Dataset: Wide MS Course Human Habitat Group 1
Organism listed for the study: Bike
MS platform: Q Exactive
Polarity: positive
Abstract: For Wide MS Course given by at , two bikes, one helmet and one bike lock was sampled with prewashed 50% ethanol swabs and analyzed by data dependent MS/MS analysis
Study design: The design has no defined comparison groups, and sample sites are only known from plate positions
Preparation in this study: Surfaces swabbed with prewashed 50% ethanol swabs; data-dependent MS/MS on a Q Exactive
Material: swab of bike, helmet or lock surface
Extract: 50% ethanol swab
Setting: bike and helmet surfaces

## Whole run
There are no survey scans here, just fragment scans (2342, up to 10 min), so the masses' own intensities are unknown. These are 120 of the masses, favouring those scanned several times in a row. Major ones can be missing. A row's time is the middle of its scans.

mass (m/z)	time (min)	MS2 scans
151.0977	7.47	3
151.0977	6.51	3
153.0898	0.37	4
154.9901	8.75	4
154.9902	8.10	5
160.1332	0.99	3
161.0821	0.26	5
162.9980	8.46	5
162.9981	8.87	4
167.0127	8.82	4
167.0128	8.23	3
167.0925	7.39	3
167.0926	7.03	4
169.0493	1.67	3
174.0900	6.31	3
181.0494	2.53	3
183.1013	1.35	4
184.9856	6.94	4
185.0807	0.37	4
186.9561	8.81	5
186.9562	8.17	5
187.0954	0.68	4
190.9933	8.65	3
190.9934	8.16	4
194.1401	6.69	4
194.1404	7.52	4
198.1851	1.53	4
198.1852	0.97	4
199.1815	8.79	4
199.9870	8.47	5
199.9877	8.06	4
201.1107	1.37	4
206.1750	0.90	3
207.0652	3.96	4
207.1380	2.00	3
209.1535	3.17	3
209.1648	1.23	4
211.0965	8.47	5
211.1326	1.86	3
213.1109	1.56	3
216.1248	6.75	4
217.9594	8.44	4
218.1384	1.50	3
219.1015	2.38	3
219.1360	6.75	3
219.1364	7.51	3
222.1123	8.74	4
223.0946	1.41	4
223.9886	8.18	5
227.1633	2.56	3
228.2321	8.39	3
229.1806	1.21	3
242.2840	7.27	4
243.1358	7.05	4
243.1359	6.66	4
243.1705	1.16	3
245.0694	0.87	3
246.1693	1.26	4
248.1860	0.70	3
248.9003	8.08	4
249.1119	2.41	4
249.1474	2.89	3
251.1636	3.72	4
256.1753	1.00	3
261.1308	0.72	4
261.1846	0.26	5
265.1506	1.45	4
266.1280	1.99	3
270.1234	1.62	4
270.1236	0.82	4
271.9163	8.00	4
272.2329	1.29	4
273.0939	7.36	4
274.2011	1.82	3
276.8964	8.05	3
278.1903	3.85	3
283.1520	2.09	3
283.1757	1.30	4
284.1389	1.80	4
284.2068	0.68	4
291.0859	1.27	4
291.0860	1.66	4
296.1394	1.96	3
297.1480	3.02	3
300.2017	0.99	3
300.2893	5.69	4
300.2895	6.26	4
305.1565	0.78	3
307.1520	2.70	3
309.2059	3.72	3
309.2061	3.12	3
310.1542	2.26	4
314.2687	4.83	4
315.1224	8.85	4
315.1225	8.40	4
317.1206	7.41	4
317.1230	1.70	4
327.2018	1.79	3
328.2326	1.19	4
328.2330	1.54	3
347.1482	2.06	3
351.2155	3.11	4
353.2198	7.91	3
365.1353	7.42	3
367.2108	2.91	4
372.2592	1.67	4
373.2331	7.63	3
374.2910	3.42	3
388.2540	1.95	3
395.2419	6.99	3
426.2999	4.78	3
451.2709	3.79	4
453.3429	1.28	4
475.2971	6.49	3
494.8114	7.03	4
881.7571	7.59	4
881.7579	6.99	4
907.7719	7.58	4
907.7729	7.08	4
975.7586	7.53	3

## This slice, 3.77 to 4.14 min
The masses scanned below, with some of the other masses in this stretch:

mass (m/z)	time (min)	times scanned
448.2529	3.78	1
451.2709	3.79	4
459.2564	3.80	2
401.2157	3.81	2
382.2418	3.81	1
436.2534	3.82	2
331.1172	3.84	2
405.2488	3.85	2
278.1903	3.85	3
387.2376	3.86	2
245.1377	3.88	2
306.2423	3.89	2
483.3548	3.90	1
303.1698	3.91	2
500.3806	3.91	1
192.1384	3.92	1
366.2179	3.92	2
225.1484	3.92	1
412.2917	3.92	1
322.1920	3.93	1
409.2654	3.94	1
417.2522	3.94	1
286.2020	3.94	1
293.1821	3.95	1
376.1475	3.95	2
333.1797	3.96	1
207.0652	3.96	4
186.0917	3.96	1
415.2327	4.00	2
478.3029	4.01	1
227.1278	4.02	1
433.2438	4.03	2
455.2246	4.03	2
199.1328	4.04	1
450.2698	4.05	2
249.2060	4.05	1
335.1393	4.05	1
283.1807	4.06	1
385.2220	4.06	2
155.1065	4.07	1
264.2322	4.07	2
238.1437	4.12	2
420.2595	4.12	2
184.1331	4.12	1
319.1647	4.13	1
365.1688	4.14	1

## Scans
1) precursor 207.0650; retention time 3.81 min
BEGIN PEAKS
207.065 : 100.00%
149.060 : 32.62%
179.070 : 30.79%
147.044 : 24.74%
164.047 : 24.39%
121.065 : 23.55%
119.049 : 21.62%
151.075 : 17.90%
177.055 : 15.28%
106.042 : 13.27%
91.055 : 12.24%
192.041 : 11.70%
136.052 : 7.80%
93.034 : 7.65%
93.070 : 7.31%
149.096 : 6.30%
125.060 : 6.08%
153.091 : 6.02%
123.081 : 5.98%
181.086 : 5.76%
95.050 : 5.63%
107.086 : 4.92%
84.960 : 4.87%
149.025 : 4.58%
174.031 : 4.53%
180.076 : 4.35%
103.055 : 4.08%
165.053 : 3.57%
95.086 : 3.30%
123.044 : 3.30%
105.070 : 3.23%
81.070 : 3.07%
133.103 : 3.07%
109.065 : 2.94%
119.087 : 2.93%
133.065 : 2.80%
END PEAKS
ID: The ion is C11H11O4+. Estimated probability 1.00.
Annotated peaks:
207.065: precursor
192.041: C10H8O4+•
179.070: C10H11O3+ (CO lost)
177.055: C10H9O3+ (CH2O lost)
174.031: C10H6O3+•
164.047: C9H8O3+•
151.075: C9H11O2+ (C2O2 lost)
149.060: C9H9O2+ (C2H2O2 lost)
147.044: C9H7O2+ (C2H4O2 lost)
136.052: C8H8O2+•
133.065: C9H9O+ (C2H2O3 lost)
125.060: C7H9O2+ (C4H2O2 lost)
123.081: C8H11O+ (C3O3 lost)
123.044: C7H7O2+ (C4H4O2 lost)
121.065: C8H9O+ (C3H2O3 lost)
119.049: C8H7O+ (C3H4O3 lost)
109.065: C7H9O+ (C4H2O3 lost)
107.086: C8H11+ (C3O4 lost)
106.042: C7H6O+•
105.070: C8H9+
103.055: C8H7+
95.050: C6H7O+
93.070: C7H9+
93.034: C6H5O+
91.055: C7H7+

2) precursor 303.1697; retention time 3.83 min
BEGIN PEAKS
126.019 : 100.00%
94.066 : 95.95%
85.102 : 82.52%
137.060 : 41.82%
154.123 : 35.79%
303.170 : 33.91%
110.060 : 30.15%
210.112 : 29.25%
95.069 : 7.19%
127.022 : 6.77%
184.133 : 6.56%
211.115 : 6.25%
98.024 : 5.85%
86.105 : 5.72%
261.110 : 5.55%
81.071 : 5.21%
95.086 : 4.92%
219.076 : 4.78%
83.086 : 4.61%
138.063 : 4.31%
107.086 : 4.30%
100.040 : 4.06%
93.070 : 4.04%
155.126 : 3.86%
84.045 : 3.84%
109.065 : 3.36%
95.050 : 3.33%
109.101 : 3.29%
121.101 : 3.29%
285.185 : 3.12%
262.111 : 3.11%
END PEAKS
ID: Best ion formula, uncertain: C17H23N2O3+. Estimated probability 0.65.
Annotated peaks:
303.170: precursor
219.076: C11H11N2O3+ (C6H12 lost)
210.112: C11H16NO3+ (C6H7N lost)
184.133: C10H18NO2+
154.123: C9H16NO+
137.060: C8H9O2+
126.019: C5H4NO3+
110.060: C6H8NO+
107.086: C8H11+
100.040: C4H6NO2+
98.024: C4H4NO2+
95.086: C7H11+
94.066: C6H8N+
93.070: C7H9+
85.102: C6H13+
83.086: C6H11+
81.071: C6H9+

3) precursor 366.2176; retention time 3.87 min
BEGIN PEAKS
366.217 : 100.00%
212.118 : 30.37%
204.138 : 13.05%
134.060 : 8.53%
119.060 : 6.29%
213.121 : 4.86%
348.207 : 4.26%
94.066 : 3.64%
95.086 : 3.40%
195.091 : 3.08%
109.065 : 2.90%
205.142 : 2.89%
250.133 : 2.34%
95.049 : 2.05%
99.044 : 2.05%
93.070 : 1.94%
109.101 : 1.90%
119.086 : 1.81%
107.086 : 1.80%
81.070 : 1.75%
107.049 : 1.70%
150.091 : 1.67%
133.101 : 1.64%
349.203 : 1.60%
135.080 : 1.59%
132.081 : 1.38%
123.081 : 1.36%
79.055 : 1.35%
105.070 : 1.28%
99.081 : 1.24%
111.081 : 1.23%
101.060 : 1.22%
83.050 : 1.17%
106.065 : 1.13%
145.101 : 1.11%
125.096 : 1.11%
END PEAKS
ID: Best ion formula, uncertain: C22H28N3O2+. Estimated probability 0.64.
Annotated peaks:
366.217: precursor
348.207: C22H26N3O+ (H2O lost)
250.133: C16H16N3+
212.118: C13H14N3+
204.138: C13H18NO+
195.091: C13H11N2+
150.091: C9H12NO+
135.080: C9H11O+
134.060: C8H8NO+
133.101: C10H13+
132.081: C9H10N+
123.081: C8H11O+
119.086: C9H11+
119.060: C7H7N2+
111.081: C7H11O+
109.101: C8H13+
109.065: C7H9O+
107.086: C8H11+
107.049: C7H7O+
105.070: C8H9+
101.060: C5H9O2+
99.081: C6H11O+
99.044: C5H7O2+
95.086: C7H11+
95.049: C6H7O+
94.066: C6H8N+
93.070: C7H9+
81.070: C6H9+
79.055: C6H7+

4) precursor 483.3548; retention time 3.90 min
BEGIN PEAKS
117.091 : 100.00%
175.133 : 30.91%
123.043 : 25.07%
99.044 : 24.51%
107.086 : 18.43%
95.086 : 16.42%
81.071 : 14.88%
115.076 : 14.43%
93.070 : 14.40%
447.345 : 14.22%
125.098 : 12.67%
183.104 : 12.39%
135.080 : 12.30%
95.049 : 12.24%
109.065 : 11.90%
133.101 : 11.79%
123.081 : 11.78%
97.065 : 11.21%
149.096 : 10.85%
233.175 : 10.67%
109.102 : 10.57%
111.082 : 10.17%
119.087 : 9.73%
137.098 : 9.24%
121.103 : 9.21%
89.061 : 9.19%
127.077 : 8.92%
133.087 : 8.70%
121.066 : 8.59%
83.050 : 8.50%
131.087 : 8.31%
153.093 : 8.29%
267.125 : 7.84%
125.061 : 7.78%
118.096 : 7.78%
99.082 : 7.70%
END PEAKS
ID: Tentatively PPG (8), CC(O)COC(C)COC(C)COC(C)COC(C)COC(C)COC(C)COC(C)CO (C24H50O9, [M+H]+). Estimated probability 0.52. Class: Organooxygen compounds. A better scan would help confirm this.
Candidates for C24H50O9 [M+H]+, with the chance of each:
PPG (8), CC(O)COC(C)COC(C)COC(C)COC(C)COC(C)COC(C)COC(C)CO (52%)
other (48%)
Annotated peaks:
233.175: C12H25O4+
175.133: C9H19O3+
149.096: C10H13O+
135.080: C9H11O+
133.101: C10H13+
123.081: C8H11O+
123.043: C7H7O2+
117.091: C6H13O2+
115.076: C6H11O2+
109.102: C8H13+
109.065: C7H9O+
107.086: C8H11+
99.044: C5H7O2+
97.065: C6H9O+
95.086: C7H11+
95.049: C6H7O+
93.070: C7H9+
81.071: C6H9+

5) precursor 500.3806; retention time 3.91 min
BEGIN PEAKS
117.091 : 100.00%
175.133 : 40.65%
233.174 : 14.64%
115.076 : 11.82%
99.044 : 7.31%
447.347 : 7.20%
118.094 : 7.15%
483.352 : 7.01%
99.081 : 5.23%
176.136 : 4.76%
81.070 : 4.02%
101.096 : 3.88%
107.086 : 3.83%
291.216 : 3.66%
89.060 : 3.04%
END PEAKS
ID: Comes out with scan 4, and together they fit one molecule, C24H50O9, as [M+H]+ there and [M+NH4]+ here. [M+NH4]+ of C24H50O9, probably PPG (8), CC(O)COC(C)COC(C)COC(C)COC(C)COC(C)COC(C)COC(C)CO. Estimated probability 0.74.
Candidates for C24H50O9 [M+NH4]+, with the chance of each:
PPG (8), CC(O)COC(C)COC(C)COC(C)COC(C)COC(C)COC(C)COC(C)CO (74%)
OCCCOCCCOCCCOCCCOCCCOCCCOCCCOCCCO (5%)
CC(O)COC(C)COC(C)COC(C)COCC(C)OCC(C)OCC(C)OCC(C)O (4%)
other (17%)
Annotated peaks:
483.352: C24H51O9+ (NH3 lost)
233.174: C12H25O4+
175.133: C9H19O3+
117.091: C6H13O2+
115.076: C6H11O2+
99.081: C6H11O+
99.044: C5H7O2+
81.070: C6H9+

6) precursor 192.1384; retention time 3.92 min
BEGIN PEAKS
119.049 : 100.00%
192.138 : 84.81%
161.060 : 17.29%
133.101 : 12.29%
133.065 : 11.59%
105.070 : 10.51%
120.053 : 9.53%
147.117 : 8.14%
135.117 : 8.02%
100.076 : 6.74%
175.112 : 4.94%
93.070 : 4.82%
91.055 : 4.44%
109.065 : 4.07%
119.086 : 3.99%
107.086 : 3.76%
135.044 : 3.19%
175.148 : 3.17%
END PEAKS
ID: The ion is C12H18NO+. Estimated probability 1.00.
Annotated peaks:
192.138: precursor
175.112: C12H15O+ (NH3 lost)
147.117: C11H15+ (CH3NO lost)
135.117: C10H15+ (C2H3NO lost)
133.101: C10H13+ (C2H5NO lost)
133.065: C9H9O+ (C3H9N lost)
119.049: C8H7O+ (C4H11N lost)
109.065: C7H9O+ (C5H9N lost)
105.070: C8H9+ (C4H9NO lost)
100.076: C5H10NO+ (C7H8 lost)
93.070: C7H9+ (C5H9NO lost)
91.055: C7H7+

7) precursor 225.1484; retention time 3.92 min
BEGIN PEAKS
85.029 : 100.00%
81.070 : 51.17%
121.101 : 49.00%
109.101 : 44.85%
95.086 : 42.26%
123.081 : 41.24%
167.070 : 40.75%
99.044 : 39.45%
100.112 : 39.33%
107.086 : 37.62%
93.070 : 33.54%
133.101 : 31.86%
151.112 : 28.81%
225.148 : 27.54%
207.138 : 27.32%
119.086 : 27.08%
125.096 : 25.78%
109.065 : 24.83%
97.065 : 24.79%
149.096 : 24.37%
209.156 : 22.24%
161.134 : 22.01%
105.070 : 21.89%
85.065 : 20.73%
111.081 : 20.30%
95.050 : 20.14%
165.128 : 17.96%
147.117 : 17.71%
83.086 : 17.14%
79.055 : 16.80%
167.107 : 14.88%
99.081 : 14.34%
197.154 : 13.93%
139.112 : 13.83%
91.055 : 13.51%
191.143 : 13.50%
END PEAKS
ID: Likely formula C13H20O3 ([M+H]+, ion C13H21O3+). Estimated probability 0.75.
Annotated peaks:
225.148: precursor
207.138: C13H19O2+ (H2O lost)
197.154: C12H21O2+ (CO lost)
167.107: C10H15O2+ (C3H6O lost)
167.070: C9H11O3+ (C4H10 lost)
165.128: C11H17O+ (C2H4O2 lost)
151.112: C10H15O+ (C3H6O2 lost)
149.096: C10H13O+ (C3H8O2 lost)
147.117: C11H15+ (C2H6O3 lost)
139.112: C9H15O+ (C4H6O2 lost)
133.101: C10H13+ (C3H8O3 lost)
125.096: C8H13O+
123.081: C8H11O+
119.086: C9H11+
111.081: C7H11O+
109.101: C8H13+
109.065: C7H9O+
107.086: C8H11+
105.070: C8H9+
99.081: C6H11O+
99.044: C5H7O2+
97.065: C6H9O+
95.086: C7H11+
95.050: C6H7O+
93.070: C7H9+
91.055: C7H7+
85.065: C5H9O+
85.029: C4H5O2+
83.086: C6H11+
81.070: C6H9+
79.055: C6H7+

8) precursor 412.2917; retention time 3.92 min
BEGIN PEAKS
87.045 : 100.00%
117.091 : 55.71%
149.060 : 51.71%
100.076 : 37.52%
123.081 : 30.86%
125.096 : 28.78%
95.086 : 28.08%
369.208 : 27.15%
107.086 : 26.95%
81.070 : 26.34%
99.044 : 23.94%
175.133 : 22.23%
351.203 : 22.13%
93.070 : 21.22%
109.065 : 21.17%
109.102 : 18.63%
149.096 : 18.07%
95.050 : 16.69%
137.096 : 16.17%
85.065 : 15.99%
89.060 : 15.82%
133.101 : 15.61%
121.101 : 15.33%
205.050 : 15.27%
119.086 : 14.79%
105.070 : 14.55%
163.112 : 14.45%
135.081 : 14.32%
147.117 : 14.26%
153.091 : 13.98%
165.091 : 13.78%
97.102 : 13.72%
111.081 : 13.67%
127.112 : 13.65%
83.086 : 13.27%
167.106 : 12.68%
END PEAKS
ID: Best ion formula, uncertain: C19H42NO8+. Estimated probability 0.79.
Annotated peaks:
175.133: C9H19O3+
167.106: C10H15O2+
165.091: C10H13O2+
163.112: C11H15O+
153.091: C9H13O2+
149.096: C10H13O+
149.060: C9H9O2+
147.117: C11H15+
137.096: C9H13O+
135.081: C9H11O+
133.101: C10H13+
127.112: C8H15O+
125.096: C8H13O+
123.081: C8H11O+
119.086: C9H11+
117.091: C6H13O2+
111.081: C7H11O+
109.102: C8H13+
109.065: C7H9O+
107.086: C8H11+
105.070: C8H9+
99.044: C5H7O2+
97.102: C7H13+
95.086: C7H11+
95.050: C6H7O+
93.070: C7H9+
89.060: C4H9O2+
87.045: C4H7O2+
85.065: C5H9O+
83.086: C6H11+
81.070: C6H9+

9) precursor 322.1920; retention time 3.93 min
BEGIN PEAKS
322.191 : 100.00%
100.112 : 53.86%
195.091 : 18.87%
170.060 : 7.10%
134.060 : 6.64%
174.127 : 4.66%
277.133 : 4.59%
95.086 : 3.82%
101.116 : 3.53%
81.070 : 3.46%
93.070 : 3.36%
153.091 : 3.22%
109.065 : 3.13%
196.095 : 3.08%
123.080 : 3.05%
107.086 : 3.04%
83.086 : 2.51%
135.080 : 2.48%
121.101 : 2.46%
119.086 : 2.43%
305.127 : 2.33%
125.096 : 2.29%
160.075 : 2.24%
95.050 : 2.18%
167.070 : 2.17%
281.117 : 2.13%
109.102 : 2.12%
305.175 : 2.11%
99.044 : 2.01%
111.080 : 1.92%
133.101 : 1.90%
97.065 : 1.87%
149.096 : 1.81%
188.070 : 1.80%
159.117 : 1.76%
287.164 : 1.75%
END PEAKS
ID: By mass alone: 174.127 C12H16N+, 123.080 C8H11O+, 109.065 C7H9O+, 107.086 C8H11+, 100.112 C6H14N+, 95.086 C7H11+, 93.070 C7H9+, 81.070 C6H9+. Formula candidates: C20H24N3O+, score 0.12. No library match.

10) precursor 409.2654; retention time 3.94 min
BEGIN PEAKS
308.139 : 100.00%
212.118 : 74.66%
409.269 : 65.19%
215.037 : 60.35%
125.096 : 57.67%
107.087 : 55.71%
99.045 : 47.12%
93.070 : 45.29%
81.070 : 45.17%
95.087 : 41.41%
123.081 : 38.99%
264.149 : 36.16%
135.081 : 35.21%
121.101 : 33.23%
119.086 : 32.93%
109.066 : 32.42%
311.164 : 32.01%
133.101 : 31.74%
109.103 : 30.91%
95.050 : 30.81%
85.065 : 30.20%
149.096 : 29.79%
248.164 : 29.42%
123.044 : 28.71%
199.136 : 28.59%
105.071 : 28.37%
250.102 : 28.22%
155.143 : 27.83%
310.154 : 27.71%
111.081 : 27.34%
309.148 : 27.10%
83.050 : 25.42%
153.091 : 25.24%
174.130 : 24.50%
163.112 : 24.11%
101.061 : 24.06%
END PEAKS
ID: By mass alone: 163.112 C11H15O+, 155.143 C10H19O+, 149.096 C10H13O+, 135.081 C9H11O+, 133.101 C10H13+, 125.096 C8H13O+, 123.081 C8H11O+, 123.044 C7H7O2+, 119.086 C9H11+, 111.081 C7H11O+, 95.050 C6H7O+, 93.070 C7H9+, 85.065 C5H9O+, 83.050 C5H7O+, 81.070 C6H9+. Formula: undetermined. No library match.

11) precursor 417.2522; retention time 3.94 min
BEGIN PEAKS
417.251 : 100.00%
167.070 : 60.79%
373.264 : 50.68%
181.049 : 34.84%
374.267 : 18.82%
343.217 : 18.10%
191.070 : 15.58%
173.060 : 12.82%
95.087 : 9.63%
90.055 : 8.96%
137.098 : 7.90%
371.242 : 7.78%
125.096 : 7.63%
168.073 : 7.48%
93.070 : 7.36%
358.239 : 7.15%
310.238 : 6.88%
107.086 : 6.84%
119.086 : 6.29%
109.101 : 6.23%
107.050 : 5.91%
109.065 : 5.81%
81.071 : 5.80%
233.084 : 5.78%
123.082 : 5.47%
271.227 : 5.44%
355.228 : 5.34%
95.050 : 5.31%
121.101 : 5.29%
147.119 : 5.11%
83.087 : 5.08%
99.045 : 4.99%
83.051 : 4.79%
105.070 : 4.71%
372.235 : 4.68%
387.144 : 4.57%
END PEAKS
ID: Losses from the precursor: CO2 to 373.264. By mass alone: 125.096 C8H13O+, 119.086 C9H11+, 109.101 C8H13+, 109.065 C7H9O+, 107.086 C8H11+, 107.050 C7H7O+, 105.070 C8H9+, 99.045 C5H7O2+, 95.050 C6H7O+, 93.070 C7H9+, 90.055 C3H8NO2+. Formula: undetermined. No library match.

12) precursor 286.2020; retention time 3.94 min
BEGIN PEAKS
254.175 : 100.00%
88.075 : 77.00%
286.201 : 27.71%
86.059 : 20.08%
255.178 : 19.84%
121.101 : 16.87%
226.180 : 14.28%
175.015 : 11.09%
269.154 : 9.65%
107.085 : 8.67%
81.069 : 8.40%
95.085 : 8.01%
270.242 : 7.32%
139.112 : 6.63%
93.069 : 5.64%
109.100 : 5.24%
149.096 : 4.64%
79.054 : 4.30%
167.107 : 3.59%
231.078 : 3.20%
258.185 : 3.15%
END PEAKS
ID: By mass alone: 139.112 C9H15O+. Formula: undetermined. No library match.

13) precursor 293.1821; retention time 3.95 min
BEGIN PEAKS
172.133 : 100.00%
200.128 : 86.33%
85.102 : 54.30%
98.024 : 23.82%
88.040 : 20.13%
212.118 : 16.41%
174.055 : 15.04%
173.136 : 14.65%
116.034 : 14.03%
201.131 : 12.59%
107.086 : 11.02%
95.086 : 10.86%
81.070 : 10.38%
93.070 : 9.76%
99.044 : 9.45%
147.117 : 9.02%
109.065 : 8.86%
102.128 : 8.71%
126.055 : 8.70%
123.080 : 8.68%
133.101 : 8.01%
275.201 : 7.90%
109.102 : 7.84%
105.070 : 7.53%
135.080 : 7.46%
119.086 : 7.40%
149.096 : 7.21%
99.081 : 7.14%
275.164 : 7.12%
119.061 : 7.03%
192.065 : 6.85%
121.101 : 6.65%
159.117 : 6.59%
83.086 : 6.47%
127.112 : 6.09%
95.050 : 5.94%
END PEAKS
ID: By mass alone: 127.112 C8H15O+, 126.055 C6H8NO2+, 123.080 C8H11O+, 116.034 C4H6NO3+, 109.102 C8H13+, 109.065 C7H9O+, 107.086 C8H11+, 102.128 C6H16N+, 99.081 C6H11O+, 99.044 C5H7O2+, 98.024 C4H4NO2+, 95.086 C7H11+, 93.070 C7H9+, 88.040 C3H6NO2+, 85.102 C6H13+, 83.086 C6H11+, 81.070 C6H9+. Formula: undetermined. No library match.

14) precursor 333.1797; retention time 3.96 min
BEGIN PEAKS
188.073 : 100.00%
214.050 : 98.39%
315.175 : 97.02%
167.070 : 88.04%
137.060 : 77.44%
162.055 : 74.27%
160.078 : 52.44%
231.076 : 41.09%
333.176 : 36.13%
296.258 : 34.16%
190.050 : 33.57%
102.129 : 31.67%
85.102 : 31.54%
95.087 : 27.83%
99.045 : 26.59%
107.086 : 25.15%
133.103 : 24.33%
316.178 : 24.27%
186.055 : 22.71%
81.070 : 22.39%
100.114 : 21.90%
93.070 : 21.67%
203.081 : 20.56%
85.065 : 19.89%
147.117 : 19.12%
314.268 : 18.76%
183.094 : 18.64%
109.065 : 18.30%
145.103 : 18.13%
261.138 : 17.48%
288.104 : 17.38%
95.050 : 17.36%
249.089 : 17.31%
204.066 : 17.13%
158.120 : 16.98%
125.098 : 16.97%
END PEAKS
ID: By mass alone: 147.117 C11H15+, 109.065 C7H9O+, 107.086 C8H11+, 99.045 C5H7O2+, 95.050 C6H7O+, 93.070 C7H9+, 85.102 C6H13+, 85.065 C5H9O+, 81.070 C6H9+. Formula: undetermined. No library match.

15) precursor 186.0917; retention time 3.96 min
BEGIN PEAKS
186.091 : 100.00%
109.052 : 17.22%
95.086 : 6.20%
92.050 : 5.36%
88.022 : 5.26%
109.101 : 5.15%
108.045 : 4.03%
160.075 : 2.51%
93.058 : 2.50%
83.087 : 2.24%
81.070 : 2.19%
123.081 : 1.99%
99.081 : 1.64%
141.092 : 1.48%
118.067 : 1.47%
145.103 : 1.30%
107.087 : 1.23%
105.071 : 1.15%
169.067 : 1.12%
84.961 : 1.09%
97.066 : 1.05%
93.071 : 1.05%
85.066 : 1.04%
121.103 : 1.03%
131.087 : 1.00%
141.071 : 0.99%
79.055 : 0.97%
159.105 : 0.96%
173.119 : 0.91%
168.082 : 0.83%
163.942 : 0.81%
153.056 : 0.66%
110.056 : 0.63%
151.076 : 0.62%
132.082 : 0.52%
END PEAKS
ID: Likely formula C12H11NO ([M+H]+, ion C12H12NO+). Estimated probability 0.98.
Candidates for C12H11NO [M+H]+, with the chance of each:
4-Hydroxydiphenylamine, Oc1ccc(Nc2ccccc2)cc1 (43%)
other (57%)
Annotated peaks:
186.091: precursor
160.075: C10H10NO+ (C2H2 lost)
109.052: C6H7NO+•
108.045: C6H6NO+ (C6H6 lost)
93.058: C6H7N+•
92.050: C6H6N+ (C6H6O lost)
81.070: C6H9+

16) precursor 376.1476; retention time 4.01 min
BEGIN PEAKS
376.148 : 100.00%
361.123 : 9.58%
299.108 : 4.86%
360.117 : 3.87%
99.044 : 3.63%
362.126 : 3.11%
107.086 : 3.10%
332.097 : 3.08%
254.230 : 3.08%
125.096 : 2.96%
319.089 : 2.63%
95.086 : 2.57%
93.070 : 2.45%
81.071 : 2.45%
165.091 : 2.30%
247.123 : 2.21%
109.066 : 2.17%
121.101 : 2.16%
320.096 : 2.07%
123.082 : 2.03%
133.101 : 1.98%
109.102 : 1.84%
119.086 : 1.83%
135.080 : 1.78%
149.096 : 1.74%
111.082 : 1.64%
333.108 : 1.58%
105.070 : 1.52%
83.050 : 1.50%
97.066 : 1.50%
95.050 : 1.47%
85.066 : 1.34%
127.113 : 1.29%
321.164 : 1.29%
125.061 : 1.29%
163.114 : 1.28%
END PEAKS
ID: By mass alone: 149.096 C10H13O+, 135.080 C9H11O+, 133.101 C10H13+, 125.096 C8H13O+, 119.086 C9H11+, 109.102 C8H13+, 107.086 C8H11+, 105.070 C8H9+, 99.044 C5H7O2+, 95.086 C7H11+, 95.050 C6H7O+, 93.070 C7H9+, 83.050 C5H7O+. Formula candidates: C21H24ClFNO2+, score 0.25. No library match.

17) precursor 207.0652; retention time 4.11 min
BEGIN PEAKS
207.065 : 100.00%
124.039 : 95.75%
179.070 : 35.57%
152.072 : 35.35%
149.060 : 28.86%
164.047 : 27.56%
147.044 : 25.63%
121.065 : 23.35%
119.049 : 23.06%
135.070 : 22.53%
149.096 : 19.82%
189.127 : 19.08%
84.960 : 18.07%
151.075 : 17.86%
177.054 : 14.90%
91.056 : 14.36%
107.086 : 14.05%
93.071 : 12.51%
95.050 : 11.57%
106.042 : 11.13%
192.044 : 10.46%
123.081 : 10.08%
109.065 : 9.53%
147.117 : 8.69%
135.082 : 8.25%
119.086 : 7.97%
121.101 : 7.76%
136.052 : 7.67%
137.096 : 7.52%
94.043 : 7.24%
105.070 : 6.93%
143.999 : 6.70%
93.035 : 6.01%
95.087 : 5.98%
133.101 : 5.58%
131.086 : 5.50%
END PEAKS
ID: Best ion formula, uncertain: C11H11O4+.

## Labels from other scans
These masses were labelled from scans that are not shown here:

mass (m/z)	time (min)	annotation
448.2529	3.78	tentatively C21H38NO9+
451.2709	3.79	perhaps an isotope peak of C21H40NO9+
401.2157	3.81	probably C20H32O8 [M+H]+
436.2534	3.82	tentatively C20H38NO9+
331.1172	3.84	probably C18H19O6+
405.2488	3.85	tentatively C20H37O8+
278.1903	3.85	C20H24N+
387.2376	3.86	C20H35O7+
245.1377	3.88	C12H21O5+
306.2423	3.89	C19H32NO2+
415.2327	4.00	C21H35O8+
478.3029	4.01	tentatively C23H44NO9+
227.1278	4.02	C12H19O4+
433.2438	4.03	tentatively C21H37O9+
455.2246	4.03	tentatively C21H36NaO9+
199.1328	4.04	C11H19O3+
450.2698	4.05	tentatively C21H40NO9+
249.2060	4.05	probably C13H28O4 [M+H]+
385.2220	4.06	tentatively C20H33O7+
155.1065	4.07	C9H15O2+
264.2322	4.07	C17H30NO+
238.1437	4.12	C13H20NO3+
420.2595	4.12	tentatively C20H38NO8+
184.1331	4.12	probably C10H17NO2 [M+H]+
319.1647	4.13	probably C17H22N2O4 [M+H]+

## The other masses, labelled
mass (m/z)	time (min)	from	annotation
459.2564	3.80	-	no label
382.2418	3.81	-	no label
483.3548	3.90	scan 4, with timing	probably [M+H]+ of the molecule that gives 500.3806 (likely PPG (8)), usually a lab contaminant
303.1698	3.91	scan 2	tentatively C17H23N2O3+
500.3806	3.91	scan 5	likely PPG (8), C24H50O9 [M+NH4]+, usually a lab contaminant
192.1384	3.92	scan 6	C12H18NO+
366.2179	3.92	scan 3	tentatively C22H28N3O2+
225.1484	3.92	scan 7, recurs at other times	probably C13H20O3 [M+H]+ (perhaps background, or a peak's tail)
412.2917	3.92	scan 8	tentatively C19H42NO8+
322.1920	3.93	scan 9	no label
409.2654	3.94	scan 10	no label
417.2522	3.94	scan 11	no label
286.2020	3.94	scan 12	no label
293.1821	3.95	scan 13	no label
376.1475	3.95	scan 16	no label
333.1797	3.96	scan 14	no label
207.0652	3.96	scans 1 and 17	C11H11O4+
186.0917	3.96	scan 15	probably C12H11NO [M+H]+
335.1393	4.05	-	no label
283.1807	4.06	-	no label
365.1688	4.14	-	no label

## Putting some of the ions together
- At 3.91 min, 2 masses probably come from one molecule, likely PPG (8) (C24H50O9), usually a lab contaminant: 500.3806 [M+NH4]+ and 483.3548 [M+H]+.